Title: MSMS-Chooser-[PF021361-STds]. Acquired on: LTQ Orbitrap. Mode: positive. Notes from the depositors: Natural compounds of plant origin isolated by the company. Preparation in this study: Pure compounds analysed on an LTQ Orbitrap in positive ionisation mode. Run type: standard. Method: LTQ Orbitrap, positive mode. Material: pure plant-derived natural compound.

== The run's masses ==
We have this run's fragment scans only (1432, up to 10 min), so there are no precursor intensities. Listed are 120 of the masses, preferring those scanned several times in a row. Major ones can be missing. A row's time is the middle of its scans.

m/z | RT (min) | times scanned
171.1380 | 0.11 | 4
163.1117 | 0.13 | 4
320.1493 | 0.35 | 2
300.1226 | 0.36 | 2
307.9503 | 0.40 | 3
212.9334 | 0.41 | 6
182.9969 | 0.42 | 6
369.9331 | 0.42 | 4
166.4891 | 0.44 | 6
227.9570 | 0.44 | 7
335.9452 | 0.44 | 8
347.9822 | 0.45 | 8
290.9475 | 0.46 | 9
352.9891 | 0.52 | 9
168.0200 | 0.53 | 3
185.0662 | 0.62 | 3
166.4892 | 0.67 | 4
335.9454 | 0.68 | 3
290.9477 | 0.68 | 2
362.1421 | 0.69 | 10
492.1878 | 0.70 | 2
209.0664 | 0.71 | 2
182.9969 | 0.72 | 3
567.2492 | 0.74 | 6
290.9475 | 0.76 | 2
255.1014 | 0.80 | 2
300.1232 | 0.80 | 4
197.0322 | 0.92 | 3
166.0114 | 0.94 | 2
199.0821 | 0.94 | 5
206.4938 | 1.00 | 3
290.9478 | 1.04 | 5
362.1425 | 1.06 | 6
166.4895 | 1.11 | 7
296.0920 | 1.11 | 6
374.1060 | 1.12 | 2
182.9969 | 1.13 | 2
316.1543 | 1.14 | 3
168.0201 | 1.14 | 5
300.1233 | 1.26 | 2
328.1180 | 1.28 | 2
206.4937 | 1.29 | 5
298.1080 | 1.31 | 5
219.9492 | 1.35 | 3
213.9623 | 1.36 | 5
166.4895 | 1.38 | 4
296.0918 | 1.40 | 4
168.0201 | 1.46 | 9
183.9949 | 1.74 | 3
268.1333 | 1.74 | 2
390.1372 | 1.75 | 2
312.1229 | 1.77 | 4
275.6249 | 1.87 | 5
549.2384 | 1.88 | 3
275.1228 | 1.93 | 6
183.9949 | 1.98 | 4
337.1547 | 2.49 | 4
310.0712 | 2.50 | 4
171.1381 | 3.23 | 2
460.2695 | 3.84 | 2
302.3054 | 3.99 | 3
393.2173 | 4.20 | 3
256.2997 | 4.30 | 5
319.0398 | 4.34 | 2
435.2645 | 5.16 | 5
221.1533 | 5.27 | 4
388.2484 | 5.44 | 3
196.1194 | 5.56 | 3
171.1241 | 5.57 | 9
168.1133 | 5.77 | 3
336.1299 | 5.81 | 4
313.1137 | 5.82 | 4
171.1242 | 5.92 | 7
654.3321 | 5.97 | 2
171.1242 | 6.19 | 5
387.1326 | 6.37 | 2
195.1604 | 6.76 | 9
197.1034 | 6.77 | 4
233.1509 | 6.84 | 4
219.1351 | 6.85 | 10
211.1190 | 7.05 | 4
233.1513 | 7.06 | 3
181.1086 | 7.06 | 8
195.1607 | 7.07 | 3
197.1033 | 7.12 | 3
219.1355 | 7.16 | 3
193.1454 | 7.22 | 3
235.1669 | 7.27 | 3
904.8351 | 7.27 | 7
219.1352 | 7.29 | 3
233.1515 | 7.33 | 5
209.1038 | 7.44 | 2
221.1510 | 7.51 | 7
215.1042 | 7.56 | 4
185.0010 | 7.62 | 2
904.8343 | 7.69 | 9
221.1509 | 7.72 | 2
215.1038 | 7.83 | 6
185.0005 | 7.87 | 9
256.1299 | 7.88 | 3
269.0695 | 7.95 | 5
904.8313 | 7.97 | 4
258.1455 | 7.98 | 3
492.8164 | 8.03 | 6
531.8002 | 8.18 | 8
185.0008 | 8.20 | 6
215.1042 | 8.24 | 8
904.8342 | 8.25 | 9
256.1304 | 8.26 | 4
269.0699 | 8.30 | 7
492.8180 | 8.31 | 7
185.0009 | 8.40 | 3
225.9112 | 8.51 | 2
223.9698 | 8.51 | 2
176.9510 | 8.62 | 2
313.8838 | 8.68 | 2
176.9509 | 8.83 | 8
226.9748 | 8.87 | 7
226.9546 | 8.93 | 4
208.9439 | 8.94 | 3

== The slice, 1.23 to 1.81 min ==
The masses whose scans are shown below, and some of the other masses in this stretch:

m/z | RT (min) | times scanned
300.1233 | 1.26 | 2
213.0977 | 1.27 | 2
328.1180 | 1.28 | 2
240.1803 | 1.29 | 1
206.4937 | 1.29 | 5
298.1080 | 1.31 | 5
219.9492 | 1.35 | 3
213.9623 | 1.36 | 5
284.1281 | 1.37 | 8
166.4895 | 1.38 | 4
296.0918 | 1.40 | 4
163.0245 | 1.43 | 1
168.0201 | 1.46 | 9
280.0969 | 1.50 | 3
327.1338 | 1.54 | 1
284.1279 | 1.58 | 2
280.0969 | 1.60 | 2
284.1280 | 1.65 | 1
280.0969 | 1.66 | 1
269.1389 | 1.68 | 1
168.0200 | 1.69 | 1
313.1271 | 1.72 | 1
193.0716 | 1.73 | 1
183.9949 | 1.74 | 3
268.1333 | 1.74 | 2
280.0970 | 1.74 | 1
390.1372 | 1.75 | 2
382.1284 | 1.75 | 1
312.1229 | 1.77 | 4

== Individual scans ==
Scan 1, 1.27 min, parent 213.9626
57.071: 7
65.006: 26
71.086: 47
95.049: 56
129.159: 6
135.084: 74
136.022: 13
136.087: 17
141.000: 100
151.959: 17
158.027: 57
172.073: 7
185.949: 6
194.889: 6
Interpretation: Formula: undetermined. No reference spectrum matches.

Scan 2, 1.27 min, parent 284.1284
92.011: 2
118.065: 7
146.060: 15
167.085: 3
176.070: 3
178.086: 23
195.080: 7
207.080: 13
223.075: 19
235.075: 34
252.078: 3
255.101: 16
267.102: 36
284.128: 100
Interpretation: The ion is C17H18NO3+. Estimated probability 1.00.

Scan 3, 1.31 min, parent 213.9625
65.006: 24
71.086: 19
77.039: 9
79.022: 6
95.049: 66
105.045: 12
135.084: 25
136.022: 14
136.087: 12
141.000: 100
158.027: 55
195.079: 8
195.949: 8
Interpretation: Formula: undetermined. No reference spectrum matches.

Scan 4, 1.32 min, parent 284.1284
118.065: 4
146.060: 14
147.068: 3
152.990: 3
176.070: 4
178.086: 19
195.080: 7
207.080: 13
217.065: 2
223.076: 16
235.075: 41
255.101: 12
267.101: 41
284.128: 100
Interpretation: The ion is C17H18NO3+. Estimated probability 1.00.

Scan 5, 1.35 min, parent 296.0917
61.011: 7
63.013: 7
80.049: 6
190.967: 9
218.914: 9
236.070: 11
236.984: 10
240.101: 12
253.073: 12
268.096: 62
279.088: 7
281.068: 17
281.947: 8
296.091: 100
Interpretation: Neutral losses: CO to 268.096, C2H4O2 to 236.070. Tentative composition C17H14NO4+. Estimated probability 0.80.

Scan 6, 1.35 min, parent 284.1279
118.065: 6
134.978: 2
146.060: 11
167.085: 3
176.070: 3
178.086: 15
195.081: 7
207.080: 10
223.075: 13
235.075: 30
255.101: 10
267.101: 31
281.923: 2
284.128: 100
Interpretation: Likely formula C17H17NO3 ([M+H]+, ion C17H18NO3+). Estimated probability 0.94.
Ranked candidates for C17H17NO3 [M+H]+:
- COc1cc2c3c(c1O)C1(C=CC(=O)C=C1)CC3NCC2 (5%)
- Crotonosine, COc1c(O)cc2c3c1C1(C=CC(=O)C=C1)CC3NCC2 (5%)
- other (90%)

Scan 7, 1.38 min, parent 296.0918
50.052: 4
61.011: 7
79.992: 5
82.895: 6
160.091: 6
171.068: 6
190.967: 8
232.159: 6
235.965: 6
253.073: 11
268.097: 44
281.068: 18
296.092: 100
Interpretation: Neutral losses: CO to 268.097. Tentative composition C17H14NO4+. Estimated probability 0.80.

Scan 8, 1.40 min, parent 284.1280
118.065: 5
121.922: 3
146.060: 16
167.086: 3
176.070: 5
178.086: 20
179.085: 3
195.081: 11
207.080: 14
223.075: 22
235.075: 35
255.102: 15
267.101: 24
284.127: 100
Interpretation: Likely formula C17H17NO3 ([M+H]+, ion C17H18NO3+). Estimated probability 0.94.
Ranked candidates for C17H17NO3 [M+H]+:
- COc1cc2c3c(c1O)C1(C=CC(=O)C=C1)CC3NCC2 (5%)
- Crotonosine, COc1c(O)cc2c3c1C1(C=CC(=O)C=C1)CC3NCC2 (5%)
- other (90%)

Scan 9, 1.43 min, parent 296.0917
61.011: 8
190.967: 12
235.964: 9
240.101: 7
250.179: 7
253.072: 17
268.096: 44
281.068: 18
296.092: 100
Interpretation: Neutral losses: CO to 268.096. Tentative composition C17H14NO4+. Estimated probability 0.80.

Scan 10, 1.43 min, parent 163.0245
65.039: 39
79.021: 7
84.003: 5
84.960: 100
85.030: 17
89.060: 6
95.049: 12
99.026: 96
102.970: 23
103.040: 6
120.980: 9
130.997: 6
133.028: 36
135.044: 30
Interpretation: Small ions: 85.030 C4H5O2+. Formula: undetermined. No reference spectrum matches.

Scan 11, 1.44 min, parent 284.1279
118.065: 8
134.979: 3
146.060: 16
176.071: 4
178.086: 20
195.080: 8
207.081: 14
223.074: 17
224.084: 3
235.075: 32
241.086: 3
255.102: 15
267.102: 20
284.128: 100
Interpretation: The ion is C17H18NO3+. Estimated probability 1.00.

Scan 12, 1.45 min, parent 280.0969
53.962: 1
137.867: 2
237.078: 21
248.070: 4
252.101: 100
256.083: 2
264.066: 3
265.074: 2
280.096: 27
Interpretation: Neutral losses: CO to 252.101. Likely formula C17H13NO3 ([M+H]+, ion C17H14NO3+). Estimated probability 0.86.

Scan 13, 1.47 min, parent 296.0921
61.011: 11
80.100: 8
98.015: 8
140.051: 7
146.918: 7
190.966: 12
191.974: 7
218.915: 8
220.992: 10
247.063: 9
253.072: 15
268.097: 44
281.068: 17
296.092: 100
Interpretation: Neutral losses: CO to 268.097. Tentative composition C17H14NO4+. Estimated probability 0.64.

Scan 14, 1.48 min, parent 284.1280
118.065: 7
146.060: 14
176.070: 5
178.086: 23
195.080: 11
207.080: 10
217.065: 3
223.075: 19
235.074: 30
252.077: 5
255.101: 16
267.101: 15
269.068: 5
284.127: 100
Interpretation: The ion is C17H18NO3+. Estimated probability 1.00.

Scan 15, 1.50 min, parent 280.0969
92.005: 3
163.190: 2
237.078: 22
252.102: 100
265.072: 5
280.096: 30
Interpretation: Neutral losses: CO to 252.102. Likely formula C17H13NO3 ([M+H]+, ion C17H14NO3+). Estimated probability 0.86.

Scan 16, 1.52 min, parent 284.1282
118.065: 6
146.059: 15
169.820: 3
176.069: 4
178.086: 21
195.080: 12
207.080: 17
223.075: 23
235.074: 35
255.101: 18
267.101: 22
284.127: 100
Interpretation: The ion is C17H18NO3+. Estimated probability 1.00.

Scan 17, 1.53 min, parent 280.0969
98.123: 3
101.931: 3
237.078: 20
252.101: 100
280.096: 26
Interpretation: Neutral losses: CO to 252.101. Likely formula C17H13NO3 ([M+H]+, ion C17H14NO3+). Estimated probability 0.72.
Ranked candidates for C17H13NO3 [M+H]+:
- 6-methoxy-2-phenoxyquinoline-4-carbaldehyde, COc1ccc2nc(Oc3ccccc3)cc(C=O)c2c1 (11%)
- other (89%)

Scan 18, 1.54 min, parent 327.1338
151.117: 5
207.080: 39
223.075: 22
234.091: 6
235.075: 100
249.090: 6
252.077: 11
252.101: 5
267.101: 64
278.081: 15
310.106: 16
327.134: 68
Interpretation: Neutral losses: NH3 to 310.106. Tentative composition C18H19N2O4+. Estimated probability 0.52.
Ranked candidates for C18H18N2O4 [M+H]+:
- COC(=O)C1=C(C)NC(=O)NC1c1cc(OC)cc2ccccc12 (11%)
- other (89%)

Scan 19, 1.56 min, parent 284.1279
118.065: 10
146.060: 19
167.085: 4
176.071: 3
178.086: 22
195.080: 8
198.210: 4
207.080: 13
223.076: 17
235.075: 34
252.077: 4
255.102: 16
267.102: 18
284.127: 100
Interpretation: The ion is C17H18NO3+. Estimated probability 1.00.

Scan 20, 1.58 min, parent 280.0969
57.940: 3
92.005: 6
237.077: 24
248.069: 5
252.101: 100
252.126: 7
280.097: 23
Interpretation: Neutral losses: CO to 252.101. Likely formula C17H13NO3 ([M+H]+, ion C17H14NO3+). Estimated probability 0.86.

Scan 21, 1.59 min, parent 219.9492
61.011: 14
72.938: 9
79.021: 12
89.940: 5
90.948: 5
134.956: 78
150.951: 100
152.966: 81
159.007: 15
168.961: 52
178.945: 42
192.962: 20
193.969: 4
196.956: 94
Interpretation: Reads as inorganic or metal-containing ion. Estimated probability 0.80.

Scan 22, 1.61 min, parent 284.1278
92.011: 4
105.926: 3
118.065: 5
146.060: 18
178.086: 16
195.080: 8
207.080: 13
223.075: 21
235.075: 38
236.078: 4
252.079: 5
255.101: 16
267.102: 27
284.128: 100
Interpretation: Likely formula C17H17NO3 ([M+H]+, ion C17H18NO3+). Estimated probability 0.94.
Ranked candidates for C17H17NO3 [M+H]+:
- COc1cc2c3c(c1O)C1(C=CC(=O)C=C1)CC3NCC2 (5%)
- Crotonosine, COc1c(O)cc2c3c1C1(C=CC(=O)C=C1)CC3NCC2 (5%)
- other (90%)

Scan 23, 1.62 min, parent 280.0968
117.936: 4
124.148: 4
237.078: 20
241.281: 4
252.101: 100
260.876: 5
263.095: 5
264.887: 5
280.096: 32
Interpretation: Neutral losses: CO to 252.101. Likely formula C17H13NO3 ([M+H]+, ion C17H14NO3+). Estimated probability 0.85.

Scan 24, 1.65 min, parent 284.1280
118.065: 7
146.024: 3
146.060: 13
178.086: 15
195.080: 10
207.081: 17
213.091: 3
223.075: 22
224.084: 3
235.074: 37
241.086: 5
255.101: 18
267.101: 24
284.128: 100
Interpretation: Likely formula C17H17NO3 ([M+H]+, ion C17H18NO3+). Estimated probability 0.94.
Ranked candidates for C17H17NO3 [M+H]+:
- COc1cc2c3c(c1O)C1(C=CC(=O)C=C1)CC3NCC2 (5%)
- Crotonosine, COc1c(O)cc2c3c1C1(C=CC(=O)C=C1)CC3NCC2 (5%)
- other (90%)

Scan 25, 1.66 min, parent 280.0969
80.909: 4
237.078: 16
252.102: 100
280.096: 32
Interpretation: Neutral losses: CO to 252.102. Likely formula C17H13NO3 ([M+H]+, ion C17H14NO3+). Estimated probability 0.79.

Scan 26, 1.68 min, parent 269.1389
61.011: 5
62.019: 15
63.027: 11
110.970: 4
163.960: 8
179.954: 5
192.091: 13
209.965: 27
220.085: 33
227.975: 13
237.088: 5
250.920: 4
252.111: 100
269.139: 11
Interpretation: Neutral losses: NH3 to 252.111. Tentative formulas, best first: C15H17N4O+, score 0.84. If right, neutral C15H16N4O, [M+H]+. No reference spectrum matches.

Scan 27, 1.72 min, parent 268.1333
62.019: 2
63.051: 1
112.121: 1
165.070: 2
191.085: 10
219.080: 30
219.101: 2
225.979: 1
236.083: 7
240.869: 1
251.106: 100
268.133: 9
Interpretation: The ion is C17H18NO2+. Estimated probability 0.99.

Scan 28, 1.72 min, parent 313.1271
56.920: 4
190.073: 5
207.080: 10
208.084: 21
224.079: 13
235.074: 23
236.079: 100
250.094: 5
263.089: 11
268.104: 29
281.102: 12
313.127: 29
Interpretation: Neutral losses: CH4O to 281.102, CH3NO to 268.104. The ion is C18H18NO4+. The selected precursor is its M+1 isotope peak.

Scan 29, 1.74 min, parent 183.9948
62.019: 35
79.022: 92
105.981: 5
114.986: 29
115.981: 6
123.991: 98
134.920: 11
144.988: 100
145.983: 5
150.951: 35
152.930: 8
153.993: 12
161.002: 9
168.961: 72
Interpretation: Reads as inorganic or metal-containing ion. Estimated probability 0.80.

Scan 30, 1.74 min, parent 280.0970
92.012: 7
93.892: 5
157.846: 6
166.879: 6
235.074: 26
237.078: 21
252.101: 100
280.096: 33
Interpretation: Neutral losses: CO to 252.101, CH3NO to 235.074. Likely formula C17H13NO3 ([M+H]+, ion C17H14NO3+). A better scan would help confirm this. Estimated probability 0.71.

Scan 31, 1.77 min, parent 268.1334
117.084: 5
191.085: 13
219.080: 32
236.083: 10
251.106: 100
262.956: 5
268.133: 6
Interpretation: The ion is C17H18NO2+. Estimated probability 0.99.

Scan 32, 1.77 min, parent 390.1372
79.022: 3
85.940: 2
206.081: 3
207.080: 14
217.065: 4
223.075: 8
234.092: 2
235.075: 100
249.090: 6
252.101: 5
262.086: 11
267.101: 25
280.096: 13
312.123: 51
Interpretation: Tentative formulas, best first: C20H24NO5S+, score 0.52. If right, neutral C20H23NO5S, [M+H]+. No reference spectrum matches.

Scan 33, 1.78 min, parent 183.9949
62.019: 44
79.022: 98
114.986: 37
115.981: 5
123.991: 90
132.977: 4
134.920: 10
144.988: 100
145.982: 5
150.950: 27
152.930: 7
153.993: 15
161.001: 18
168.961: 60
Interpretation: Reads as inorganic or metal-containing ion. Estimated probability 0.80.

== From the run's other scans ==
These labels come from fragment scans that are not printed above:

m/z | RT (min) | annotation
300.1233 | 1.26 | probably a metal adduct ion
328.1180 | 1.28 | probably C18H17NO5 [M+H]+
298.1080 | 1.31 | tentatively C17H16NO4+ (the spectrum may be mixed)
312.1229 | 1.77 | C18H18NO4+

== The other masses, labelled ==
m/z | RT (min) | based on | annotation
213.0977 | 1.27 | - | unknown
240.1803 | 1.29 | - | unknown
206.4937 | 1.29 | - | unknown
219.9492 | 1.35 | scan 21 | probably an inorganic or metal-containing ion
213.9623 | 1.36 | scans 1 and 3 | unknown
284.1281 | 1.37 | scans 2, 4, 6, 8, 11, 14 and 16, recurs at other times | probably C17H17NO3 [M+H]+ (perhaps background, or a peak's tail)
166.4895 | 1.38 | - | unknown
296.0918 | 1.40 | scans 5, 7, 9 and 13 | tentatively C17H14NO4+
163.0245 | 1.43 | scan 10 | unknown
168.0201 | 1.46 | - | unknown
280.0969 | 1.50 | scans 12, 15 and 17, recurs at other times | probably C17H13NO3 [M+H]+ (perhaps background, or a peak's tail)
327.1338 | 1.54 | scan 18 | tentatively C18H19N2O4+
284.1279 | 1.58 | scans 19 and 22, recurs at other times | probably C17H17NO3 [M+H]+ (perhaps background, or a peak's tail)
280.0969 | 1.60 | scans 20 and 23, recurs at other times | probably C17H13NO3 [M+H]+ (perhaps background, or a peak's tail)
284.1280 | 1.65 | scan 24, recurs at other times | probably C17H17NO3 [M+H]+ (perhaps background, or a peak's tail)
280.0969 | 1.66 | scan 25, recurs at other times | probably C17H13NO3 [M+H]+ (perhaps background, or a peak's tail)
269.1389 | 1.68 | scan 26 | unknown
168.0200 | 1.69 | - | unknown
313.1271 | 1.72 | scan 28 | perhaps an isotope peak of C18H18NO4+
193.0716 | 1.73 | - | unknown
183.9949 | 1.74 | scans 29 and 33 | probably an inorganic or metal-containing ion
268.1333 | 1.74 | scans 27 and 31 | C17H18NO2+
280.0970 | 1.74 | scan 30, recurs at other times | probably C17H13NO3 [M+H]+ (perhaps background, or a peak's tail)
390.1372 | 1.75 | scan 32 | unknown
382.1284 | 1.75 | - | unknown